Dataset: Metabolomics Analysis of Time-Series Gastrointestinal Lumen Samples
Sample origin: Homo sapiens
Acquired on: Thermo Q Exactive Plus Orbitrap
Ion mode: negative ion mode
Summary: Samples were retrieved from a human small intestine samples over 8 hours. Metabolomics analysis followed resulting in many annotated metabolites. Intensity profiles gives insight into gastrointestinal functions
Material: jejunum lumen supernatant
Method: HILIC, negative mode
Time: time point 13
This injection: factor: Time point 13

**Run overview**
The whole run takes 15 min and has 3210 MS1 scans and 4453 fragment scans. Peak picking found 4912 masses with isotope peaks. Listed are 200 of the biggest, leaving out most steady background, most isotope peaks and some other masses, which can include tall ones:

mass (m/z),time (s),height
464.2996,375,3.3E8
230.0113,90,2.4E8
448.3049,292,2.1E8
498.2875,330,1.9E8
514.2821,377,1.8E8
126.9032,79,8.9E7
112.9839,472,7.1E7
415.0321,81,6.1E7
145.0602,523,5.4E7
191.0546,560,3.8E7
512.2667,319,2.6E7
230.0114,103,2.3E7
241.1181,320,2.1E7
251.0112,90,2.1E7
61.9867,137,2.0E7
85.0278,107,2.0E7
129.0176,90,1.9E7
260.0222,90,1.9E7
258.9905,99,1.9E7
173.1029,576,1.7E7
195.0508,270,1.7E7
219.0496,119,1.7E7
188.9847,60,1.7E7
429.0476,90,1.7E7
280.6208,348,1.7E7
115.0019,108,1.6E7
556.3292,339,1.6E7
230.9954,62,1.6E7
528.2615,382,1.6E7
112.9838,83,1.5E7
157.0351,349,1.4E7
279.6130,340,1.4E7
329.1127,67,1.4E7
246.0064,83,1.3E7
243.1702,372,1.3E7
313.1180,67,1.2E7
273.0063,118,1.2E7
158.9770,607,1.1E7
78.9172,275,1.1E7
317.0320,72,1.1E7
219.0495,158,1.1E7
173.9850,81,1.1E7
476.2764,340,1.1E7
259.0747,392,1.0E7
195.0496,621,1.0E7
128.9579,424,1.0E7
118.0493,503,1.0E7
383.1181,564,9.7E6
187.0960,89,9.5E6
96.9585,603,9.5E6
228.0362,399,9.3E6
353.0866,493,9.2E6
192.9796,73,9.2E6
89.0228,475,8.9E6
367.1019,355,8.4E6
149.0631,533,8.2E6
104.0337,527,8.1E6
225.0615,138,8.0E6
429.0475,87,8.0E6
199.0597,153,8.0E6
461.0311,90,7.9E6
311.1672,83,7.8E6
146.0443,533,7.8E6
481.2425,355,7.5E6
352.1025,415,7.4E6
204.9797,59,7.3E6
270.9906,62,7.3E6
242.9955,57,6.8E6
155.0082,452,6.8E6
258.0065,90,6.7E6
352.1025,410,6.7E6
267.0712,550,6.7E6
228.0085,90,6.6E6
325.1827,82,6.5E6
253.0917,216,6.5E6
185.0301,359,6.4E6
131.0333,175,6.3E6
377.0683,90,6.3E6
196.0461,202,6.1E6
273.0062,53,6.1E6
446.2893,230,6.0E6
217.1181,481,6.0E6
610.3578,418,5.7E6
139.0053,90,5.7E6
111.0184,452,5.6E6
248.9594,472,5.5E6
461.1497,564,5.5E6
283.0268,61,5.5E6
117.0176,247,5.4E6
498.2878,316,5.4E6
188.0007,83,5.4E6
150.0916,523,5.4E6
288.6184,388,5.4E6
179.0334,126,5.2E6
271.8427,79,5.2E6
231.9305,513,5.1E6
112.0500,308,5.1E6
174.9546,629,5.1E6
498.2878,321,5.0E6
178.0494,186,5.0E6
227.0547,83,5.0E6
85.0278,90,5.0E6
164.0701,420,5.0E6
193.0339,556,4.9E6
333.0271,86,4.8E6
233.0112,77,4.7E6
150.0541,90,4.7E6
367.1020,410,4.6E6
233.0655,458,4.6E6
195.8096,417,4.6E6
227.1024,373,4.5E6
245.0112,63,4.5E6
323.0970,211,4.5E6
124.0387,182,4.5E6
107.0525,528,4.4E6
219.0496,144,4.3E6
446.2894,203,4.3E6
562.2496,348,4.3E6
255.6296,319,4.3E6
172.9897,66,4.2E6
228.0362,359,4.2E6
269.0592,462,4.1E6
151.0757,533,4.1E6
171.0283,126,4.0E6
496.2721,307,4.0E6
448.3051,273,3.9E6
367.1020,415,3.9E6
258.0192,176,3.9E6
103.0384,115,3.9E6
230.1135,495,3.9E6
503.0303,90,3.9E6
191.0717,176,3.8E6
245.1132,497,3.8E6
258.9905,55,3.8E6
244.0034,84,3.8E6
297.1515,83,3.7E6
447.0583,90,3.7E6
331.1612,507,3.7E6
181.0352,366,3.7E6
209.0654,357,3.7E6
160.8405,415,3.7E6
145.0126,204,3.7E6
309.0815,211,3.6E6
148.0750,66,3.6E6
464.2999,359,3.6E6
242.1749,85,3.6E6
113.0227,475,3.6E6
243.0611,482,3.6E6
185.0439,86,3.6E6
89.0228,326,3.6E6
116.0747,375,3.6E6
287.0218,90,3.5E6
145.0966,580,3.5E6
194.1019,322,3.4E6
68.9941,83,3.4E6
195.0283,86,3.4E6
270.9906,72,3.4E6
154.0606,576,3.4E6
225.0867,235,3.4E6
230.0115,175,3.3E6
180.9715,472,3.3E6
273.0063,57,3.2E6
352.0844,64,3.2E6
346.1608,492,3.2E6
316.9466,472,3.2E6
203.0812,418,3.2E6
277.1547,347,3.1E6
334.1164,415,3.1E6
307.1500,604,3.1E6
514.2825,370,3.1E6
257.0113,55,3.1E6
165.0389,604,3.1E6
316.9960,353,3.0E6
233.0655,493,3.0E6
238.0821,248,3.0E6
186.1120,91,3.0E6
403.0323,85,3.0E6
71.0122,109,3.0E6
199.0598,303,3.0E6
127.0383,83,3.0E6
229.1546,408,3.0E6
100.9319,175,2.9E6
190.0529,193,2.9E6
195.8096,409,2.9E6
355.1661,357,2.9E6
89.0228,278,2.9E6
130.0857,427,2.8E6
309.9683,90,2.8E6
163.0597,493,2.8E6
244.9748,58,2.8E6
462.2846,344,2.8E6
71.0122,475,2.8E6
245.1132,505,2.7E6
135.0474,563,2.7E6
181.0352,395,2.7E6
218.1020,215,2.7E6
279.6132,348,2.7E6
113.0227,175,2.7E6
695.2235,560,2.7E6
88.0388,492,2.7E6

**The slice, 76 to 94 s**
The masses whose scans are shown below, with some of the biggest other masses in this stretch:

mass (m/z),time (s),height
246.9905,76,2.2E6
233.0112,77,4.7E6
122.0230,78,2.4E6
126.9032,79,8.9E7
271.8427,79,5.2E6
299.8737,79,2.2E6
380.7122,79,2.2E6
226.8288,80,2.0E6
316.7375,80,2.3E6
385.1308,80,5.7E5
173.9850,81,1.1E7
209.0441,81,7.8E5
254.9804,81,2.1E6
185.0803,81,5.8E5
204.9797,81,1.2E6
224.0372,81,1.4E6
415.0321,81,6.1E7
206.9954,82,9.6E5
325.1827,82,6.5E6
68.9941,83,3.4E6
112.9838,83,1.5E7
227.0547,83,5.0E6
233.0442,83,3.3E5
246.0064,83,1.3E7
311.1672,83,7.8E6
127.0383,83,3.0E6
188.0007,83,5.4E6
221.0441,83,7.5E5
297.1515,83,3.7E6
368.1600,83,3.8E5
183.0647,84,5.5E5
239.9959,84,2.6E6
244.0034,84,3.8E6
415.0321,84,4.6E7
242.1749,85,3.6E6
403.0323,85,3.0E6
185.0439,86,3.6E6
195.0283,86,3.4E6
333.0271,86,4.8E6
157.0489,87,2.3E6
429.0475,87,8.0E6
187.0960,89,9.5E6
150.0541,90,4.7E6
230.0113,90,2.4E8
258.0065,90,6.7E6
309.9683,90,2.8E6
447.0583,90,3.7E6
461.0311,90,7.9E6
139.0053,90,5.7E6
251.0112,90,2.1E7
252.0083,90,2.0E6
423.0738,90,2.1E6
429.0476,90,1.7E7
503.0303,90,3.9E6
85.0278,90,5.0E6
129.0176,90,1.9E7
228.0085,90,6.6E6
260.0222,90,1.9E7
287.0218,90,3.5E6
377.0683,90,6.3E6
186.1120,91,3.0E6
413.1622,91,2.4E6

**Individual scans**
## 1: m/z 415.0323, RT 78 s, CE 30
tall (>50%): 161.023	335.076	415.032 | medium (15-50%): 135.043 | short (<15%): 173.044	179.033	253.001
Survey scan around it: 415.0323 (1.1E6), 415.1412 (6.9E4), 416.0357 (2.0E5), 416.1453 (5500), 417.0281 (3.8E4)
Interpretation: Best ion formula, uncertain: C16H15O11S-.
Structure candidates for C16H16O11S [M-H]-, most likely first: O=C(C=Cc1ccc(O)c(O)c1)OC1CC(C(=O)O)=CC(O)C1OS(=O)(=O)O (0.27) | other (0.73)
Assigned peaks: 415.032 = precursor | 335.076 = C16H15O8- (SO3 lost) | 253.001 = C7H9O8S- | 179.033 = C9H7O4- | 161.023 = C9H5O3- | 135.043 = C8H7O2-

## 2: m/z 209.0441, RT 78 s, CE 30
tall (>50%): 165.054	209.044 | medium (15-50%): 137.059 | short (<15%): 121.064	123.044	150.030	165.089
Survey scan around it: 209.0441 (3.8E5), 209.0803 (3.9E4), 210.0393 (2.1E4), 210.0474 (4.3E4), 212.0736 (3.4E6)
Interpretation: Best ion formula, uncertain: C10H9O5-.
Assigned peaks: 209.044 = precursor | 165.054 = C9H9O3- (CO2 lost) | 137.059 = C8H9O2- (C2O3 lost)

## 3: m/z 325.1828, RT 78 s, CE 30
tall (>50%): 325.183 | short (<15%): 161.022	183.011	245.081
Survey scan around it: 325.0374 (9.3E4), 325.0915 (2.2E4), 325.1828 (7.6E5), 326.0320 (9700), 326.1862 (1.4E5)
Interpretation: Best ion formula, uncertain: C18H29O3S-.
Assigned peaks: 325.183 = precursor | 183.011 = C8H7O3S-

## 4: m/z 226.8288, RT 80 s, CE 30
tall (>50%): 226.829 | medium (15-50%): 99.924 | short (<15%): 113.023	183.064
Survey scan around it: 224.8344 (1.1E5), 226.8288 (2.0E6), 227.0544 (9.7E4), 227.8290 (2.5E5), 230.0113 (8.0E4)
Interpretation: Reads as inorganic or metal-containing ion.

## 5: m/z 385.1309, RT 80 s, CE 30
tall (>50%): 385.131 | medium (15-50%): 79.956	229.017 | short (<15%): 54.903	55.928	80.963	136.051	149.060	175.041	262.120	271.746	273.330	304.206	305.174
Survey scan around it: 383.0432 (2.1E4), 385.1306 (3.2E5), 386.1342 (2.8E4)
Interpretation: Likely formula C18H26O7S ([M-H]-, ion C18H25O7S-).
Structure candidates for C18H26O7S [M-H]-, most likely first: Cc1c(OS(=O)(=O)O)cc2c(c1C)OC(C)(CCCC(C)C(=O)O)CC2 (in silico) (0.20) | other (0.80)
Assigned peaks: 385.131 = precursor | 305.174 = C18H25O4- (SO3 lost) | 229.017 = C9H9O5S- | 175.041 = C7H11O3S- | 149.060 = C9H9O2- | 80.963 = HO3S-

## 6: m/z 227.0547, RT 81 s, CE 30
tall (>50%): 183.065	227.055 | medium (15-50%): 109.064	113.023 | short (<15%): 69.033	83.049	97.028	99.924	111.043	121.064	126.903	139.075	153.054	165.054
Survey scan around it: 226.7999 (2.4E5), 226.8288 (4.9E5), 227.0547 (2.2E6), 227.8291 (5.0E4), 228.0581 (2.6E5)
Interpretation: Composition C10H11O6-; not identified further.
Assigned peaks: 227.055 = precursor | 183.065 = C9H11O4- (CO2 lost) | 165.054 = C9H9O3- (CH2O3 lost) | 153.054 = C8H9O3- (C2H2O3 lost) | 139.075 = C8H11O2- (C2O4 lost) | 113.023 = C5H5O3- | 111.043 = C6H7O2- | 109.064 = C7H9O- | 97.028 = C5H5O2- | 69.033 = C4H5O-

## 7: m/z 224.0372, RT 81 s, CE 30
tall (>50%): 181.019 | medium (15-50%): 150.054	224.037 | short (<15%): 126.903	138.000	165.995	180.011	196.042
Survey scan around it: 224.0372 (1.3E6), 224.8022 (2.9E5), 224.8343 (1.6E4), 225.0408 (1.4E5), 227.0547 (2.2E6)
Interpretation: C10H10NO3S- fits the precursor's mass; [M-H]- of C10H11NO3S. Structure not assigned.
Assigned peaks: 224.037 = precursor | 196.042 = C9H10NO2S- (CO lost) | 180.011 = C8H6NO2S- (C2H4O lost) | 165.995 = C7H4NO2S- (C3H6O lost) | 150.054 = C8H8NO2- (C2H2OS lost)

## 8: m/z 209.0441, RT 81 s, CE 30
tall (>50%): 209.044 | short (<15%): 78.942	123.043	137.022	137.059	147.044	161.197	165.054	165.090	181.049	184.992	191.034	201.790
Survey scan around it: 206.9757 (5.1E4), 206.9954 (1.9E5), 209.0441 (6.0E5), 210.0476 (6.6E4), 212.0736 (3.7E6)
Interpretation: Likely formula C10H10O5 ([M-H]-, ion C10H9O5-).
Assigned peaks: 209.044 = precursor | 191.034 = C10H7O4- (H2O lost) | 181.049 = C9H9O4- (CO lost) | 165.054 = C9H9O3- (CO2 lost) | 147.044 = C9H7O2- (CH2O3 lost) | 137.059 = C8H9O2- (C2O3 lost) | 137.022 = C7H5O3- (C3H4O2 lost) | 123.043 = C7H7O2- (C3H2O3 lost)

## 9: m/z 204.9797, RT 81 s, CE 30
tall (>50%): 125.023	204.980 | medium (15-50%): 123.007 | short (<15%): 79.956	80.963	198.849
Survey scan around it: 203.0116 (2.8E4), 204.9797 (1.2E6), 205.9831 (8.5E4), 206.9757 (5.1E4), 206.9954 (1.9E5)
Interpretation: Likely formula C6H6O6S ([M-H]-, ion C6H5O6S-).
Structure candidates for C6H6O6S [M-H]-, most likely first: Pyrogallol-2-O-sulfate, O=S(=O)(O)Oc1c(O)cccc1O (0.06) | 4-hydroxycatechol sulfate, O=S(=O)(O)Oc1cc(O)ccc1O (0.06) | Pyrogallol-1-O-sulphate, O=S(=O)(O)Oc1cccc(O)c1O (0.04) | (3,4-dihydroxyphenyl) hydrogen sulfate, O=S(=O)(O)Oc1ccc(O)c(O)c1 (in silico) (0.04) | other (0.80)
Assigned peaks: 204.980 = precursor | 125.023 = C6H5O3- (SO3 lost) | 80.963 = HO3S-

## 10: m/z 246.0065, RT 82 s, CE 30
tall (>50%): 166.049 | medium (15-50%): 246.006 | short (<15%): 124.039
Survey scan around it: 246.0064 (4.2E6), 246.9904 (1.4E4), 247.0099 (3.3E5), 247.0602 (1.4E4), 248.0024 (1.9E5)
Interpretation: Likely formula C8H9NO6S ([M-H]-, ion C8H8NO6S-).
Assigned peaks: 246.006 = precursor | 166.049 = C8H8NO3- (SO3 lost)

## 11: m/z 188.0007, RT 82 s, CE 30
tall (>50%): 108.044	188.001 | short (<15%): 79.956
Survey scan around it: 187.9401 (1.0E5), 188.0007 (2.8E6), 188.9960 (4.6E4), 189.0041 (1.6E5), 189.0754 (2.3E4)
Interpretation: Likely formula C6H7NO4S ([M-H]-, ion C6H6NO4S-).
Assigned peaks: 188.001 = precursor | 108.044 = C6H6NO- (SO3 lost)

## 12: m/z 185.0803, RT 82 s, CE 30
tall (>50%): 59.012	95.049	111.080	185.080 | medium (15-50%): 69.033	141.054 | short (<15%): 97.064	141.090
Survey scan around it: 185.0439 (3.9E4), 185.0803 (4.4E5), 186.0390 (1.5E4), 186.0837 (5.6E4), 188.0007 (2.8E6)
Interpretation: Best formula C9H14O4 as [M-H]-; not identified further.
Assigned peaks: 185.080 = precursor | 141.090 = C8H13O2- (CO2 lost) | 141.054 = C7H9O3- (C2H4O lost) | 111.080 = C7H11O- (C2H2O3 lost) | 97.064 = C6H9O- (C3H4O3 lost) | 95.049 = C6H7O- (C3H6O3 lost) | 69.033 = C4H5O- | 59.012 = C2H3O2-

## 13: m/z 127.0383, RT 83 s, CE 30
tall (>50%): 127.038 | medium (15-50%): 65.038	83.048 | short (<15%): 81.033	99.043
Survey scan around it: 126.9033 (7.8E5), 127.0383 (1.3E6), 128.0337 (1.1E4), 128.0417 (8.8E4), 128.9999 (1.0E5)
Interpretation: Composition C6H7O3-; not identified further.
Assigned peaks: 127.038 = precursor | 99.043 = C5H7O2- (CO lost) | 83.048 = C5H7O- (CO2 lost) | 81.033 = C5H5O- (CH2O2 lost) | 65.038 = C5H5- (CH2O3 lost)

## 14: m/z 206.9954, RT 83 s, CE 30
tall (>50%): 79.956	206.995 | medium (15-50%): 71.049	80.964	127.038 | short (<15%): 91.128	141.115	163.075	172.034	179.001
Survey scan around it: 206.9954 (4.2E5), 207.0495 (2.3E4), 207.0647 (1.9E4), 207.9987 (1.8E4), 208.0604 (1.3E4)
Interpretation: Likely formula C6H8O6S ([M-H]-, ion C6H7O6S-).
Structure candidates for C6H8O6S [M-H]-, most likely first: furaneol sulfate, CC1=C(OS(=O)(=O)O)C(=O)C(C)O1 (0.34) | 4.5-Dimethyl-3-hydroxy-2,5-dihydrofuran-2-one sulfate, CC1=C(OS(=O)(=O)O)C(=O)OC1C (0.05) | other (0.61)
Assigned peaks: 206.995 = precursor | 179.001 = C5H7O5S- (CO lost) | 127.038 = C6H7O3- (SO3 lost) | 80.964 = HO3S- | 71.049 = C4H7O-

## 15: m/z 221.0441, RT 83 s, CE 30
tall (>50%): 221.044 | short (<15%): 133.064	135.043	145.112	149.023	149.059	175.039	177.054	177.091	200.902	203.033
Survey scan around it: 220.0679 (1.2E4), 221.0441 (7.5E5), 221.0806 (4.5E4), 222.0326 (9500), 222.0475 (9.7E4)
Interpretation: Composition C11H9O5-; not identified further.
Assigned peaks: 221.044 = precursor | 203.033 = C11H7O4- (H2O lost) | 177.054 = C10H9O3- (CO2 lost) | 175.039 = C10H7O3- (CH2O2 lost) | 149.059 = C9H9O2- (C2O3 lost) | 149.023 = C8H5O3- (C3H4O2 lost) | 135.043 = C8H7O2- (C3H2O3 lost) | 133.064 = C9H9O- (C2O4 lost)

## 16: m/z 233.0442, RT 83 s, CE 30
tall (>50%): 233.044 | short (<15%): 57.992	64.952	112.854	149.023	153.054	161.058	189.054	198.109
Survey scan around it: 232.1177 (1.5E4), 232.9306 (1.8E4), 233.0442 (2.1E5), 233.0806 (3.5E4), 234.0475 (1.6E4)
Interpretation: Best ion formula, uncertain: C12H9O5-.
Structure candidates for C12H10O5 [M-H]-, most likely first: Phloroglucide, Oc1cc(O)cc(-c2c(O)cc(O)cc2O)c1 (0.22) | Coryoctalactone D, CC1=CC(=O)c2c(O)cc(O)cc2CC(=O)O1 (0.12) | other (0.66)
Assigned peaks: 233.044 = precursor | 189.054 = C11H9O3- (CO2 lost) | 161.058 = C10H9O2- (C2O3 lost) | 149.023 = C8H5O3- (C4H4O2 lost)

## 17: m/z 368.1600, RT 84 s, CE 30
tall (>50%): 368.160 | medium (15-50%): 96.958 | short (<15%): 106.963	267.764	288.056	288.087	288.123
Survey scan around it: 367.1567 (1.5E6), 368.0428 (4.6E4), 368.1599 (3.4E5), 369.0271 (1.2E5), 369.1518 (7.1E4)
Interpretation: [M-H]- of C19H28O5S; best candidate, uncertain: dehydroepiandrosterone sulfate, CC12CCC3C(CC=C4CC(OS(=O)(=O)O)CCC43C)C1CCC2=O. What was isolated is the M+1 isotope of that ion.

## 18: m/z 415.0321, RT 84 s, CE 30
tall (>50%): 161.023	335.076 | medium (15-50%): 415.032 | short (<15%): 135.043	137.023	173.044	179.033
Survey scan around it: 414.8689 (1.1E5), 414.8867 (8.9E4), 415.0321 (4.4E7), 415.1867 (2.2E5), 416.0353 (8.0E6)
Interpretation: Best ion formula, uncertain: C16H15O11S-.
Structure candidates for C16H16O11S [M-H]-, most likely first: O=C(C=Cc1ccc(O)c(O)c1)OC1CC(C(=O)O)=CC(O)C1OS(=O)(=O)O (0.27) | other (0.73)
Assigned peaks: 415.032 = precursor | 335.076 = C16H15O8- (SO3 lost) | 179.033 = C9H7O4- | 161.023 = C9H5O3- | 135.043 = C8H7O2-

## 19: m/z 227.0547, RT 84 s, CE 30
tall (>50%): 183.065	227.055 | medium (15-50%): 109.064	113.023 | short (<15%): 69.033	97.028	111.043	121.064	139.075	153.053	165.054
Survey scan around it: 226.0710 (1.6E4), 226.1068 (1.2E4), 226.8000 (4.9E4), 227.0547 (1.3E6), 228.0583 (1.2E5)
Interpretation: Composition C10H11O6-; not identified further.
Assigned peaks: 227.055 = precursor | 183.065 = C9H11O4- (CO2 lost) | 165.054 = C9H9O3- (CH2O3 lost) | 153.053 = C8H9O3- (C2H2O3 lost) | 139.075 = C8H11O2- (C2O4 lost) | 121.064 = C8H9O- | 113.023 = C5H5O3- | 111.043 = C6H7O2- | 109.064 = C7H9O- | 97.028 = C5H5O2- | 69.033 = C4H5O-

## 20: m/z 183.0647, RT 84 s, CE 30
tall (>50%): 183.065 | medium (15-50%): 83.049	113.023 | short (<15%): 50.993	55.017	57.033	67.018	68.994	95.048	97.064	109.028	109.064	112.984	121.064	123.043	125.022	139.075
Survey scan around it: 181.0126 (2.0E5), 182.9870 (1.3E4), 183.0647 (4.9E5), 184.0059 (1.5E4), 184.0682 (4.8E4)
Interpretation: Composition C9H11O4-; not identified further.
Assigned peaks: 183.065 = precursor | 139.075 = C8H11O2- (CO2 lost) | 125.022 = C6H5O3- (C3H6O lost) | 123.043 = C7H7O2- (C2H4O2 lost) | 121.064 = C8H9O- (CH2O3 lost) | 113.023 = C5H5O3- (C4H6O lost) | 109.064 = C7H9O- (C2H2O3 lost) | 109.028 = C6H5O2- (C3H6O2 lost) | 97.064 = C6H9O- (C3H2O3 lost) | 95.048 = C6H7O- (C3H4O3 lost) | 83.049 = C5H7O- | 67.018 = C4H3O- | 57.033 = C3H5O- | 55.017 = C3H3O-

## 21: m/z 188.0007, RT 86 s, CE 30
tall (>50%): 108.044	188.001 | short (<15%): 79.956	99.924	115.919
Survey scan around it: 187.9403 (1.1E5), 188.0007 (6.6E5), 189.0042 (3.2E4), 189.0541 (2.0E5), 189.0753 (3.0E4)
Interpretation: Likely formula C6H7NO4S ([M-H]-, ion C6H6NO4S-).
Structure candidates for C6H7NO4S [M-H]-, most likely first: (3-aminophenyl) hydrogen sulfate, Nc1cccc(OS(=O)(=O)O)c1 (0.06) | Cc1ccc(OS(=O)(=O)O)cn1 (in silico) (0.04) | 4-aminophenyl hydrogen sulfate, Nc1ccc(OS(=O)(=O)O)cc1 (0.04) | other (0.86)
Assigned peaks: 188.001 = precursor | 108.044 = C6H6NO- (SO3 lost)

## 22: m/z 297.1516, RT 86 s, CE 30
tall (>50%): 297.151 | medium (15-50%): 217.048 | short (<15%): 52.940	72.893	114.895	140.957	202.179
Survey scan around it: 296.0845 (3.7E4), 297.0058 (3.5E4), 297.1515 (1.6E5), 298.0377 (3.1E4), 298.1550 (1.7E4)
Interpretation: Best ion formula, uncertain: C16H25O3S-. This scan alone may not settle the call.

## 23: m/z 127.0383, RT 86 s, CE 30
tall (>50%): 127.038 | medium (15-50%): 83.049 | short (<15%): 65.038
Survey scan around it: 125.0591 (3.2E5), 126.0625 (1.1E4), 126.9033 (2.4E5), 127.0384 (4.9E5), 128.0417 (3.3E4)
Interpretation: Composition C6H7O3-; not identified further.
Assigned peaks: 127.038 = precursor | 83.049 = C5H7O- (CO2 lost) | 65.038 = C5H5- (CH2O3 lost)

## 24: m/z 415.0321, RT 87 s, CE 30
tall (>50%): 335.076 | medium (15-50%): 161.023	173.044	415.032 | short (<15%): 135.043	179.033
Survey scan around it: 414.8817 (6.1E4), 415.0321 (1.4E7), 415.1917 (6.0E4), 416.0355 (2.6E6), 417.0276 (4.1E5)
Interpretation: Best ion formula, uncertain: C16H15O11S-.
Structure candidates for C16H16O11S [M-H]-, most likely first: O=C(C=Cc1ccc(O)c(O)c1)OC1CC(C(=O)O)=CC(O)C1OS(=O)(=O)O (0.27) | other (0.73)
Assigned peaks: 415.032 = precursor | 335.076 = C16H15O8- (SO3 lost) | 179.033 = C9H7O4- | 173.044 = C7H9O5- | 161.023 = C9H5O3- | 135.043 = C8H7O2-

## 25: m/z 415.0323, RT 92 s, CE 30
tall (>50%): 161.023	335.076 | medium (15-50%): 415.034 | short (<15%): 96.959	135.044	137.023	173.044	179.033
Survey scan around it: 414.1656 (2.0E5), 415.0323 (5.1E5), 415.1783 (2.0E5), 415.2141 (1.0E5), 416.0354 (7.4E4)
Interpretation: Best ion formula, uncertain: C16H15O11S-.
Structure candidates for C16H16O11S [M-H]-, most likely first: O=C(C=Cc1ccc(O)c(O)c1)OC1CC(C(=O)O)=CC(O)C1OS(=O)(=O)O (0.27) | other (0.73)
Assigned peaks: 415.034 = precursor | 335.076 = C16H15O8- (SO3 lost) | 179.033 = C9H7O4- | 173.044 = C7H9O5- | 161.023 = C9H5O3- | 135.044 = C8H7O2- | 96.959 = HO4S-

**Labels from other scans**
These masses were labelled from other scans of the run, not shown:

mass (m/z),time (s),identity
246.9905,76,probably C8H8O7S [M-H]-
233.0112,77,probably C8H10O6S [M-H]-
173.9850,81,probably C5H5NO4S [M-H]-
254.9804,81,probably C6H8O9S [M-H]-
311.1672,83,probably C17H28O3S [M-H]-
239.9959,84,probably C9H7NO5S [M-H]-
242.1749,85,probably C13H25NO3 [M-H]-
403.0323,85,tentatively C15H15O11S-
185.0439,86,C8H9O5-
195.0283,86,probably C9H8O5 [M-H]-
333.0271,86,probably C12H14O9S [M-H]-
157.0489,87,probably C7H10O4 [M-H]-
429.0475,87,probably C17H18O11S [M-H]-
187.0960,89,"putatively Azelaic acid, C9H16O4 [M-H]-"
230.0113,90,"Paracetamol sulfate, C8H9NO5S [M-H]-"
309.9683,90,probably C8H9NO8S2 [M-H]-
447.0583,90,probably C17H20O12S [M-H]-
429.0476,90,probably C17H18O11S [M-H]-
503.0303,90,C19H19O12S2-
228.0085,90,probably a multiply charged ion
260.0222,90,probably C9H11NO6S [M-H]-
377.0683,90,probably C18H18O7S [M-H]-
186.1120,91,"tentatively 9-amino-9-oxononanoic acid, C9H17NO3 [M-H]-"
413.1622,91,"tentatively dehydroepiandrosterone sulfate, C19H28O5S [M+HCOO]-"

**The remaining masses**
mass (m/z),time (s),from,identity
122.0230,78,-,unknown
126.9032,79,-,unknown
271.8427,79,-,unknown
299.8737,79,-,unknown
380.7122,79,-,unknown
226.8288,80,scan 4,probably an inorganic or metal-containing ion
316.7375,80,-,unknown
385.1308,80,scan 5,probably C18H26O7S [M-H]-
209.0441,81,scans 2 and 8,probably C10H10O5 [M-H]-
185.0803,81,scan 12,probably C9H14O4 [M-H]-
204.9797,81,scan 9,probably C6H6O6S [M-H]-
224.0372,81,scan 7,probably C10H11NO3S [M-H]-
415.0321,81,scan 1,tentatively C16H15O11S-
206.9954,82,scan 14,probably C6H8O6S [M-H]-
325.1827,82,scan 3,tentatively C18H29O3S-
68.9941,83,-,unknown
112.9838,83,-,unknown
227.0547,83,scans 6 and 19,C10H11O6-
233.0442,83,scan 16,tentatively C12H9O5-
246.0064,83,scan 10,probably C8H9NO6S [M-H]-
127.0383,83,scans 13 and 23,C6H7O3-
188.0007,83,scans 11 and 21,probably C6H7NO4S [M-H]-
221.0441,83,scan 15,C11H9O5-
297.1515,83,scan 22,tentatively C16H25O3S-
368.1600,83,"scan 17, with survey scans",probably an isotope peak of 367.1567
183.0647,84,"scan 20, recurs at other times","C9H11O4- (perhaps background, or a peak's tail)"
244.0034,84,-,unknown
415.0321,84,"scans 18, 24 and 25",tentatively C16H15O11S-
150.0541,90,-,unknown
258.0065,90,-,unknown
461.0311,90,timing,probably [2M-H]- of the molecule that gives 230.0113 (Paracetamol sulfate)
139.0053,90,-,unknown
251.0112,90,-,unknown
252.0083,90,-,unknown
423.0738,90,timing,probably [M+HCOO]- of the molecule that gives 377.0683 (C18H18O7S)
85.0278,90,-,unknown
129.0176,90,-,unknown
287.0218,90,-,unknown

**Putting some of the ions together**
- At 90 s, 2 masses probably come from one molecule, Paracetamol sulfate (C8H9NO5S): 230.0113 [M-H]- and 461.0311 [2M-H]-.
- At 90 s, 2 masses probably come from one molecule, C18H18O7S: 377.0683 [M-H]- and 423.0738 [M+HCOO]-.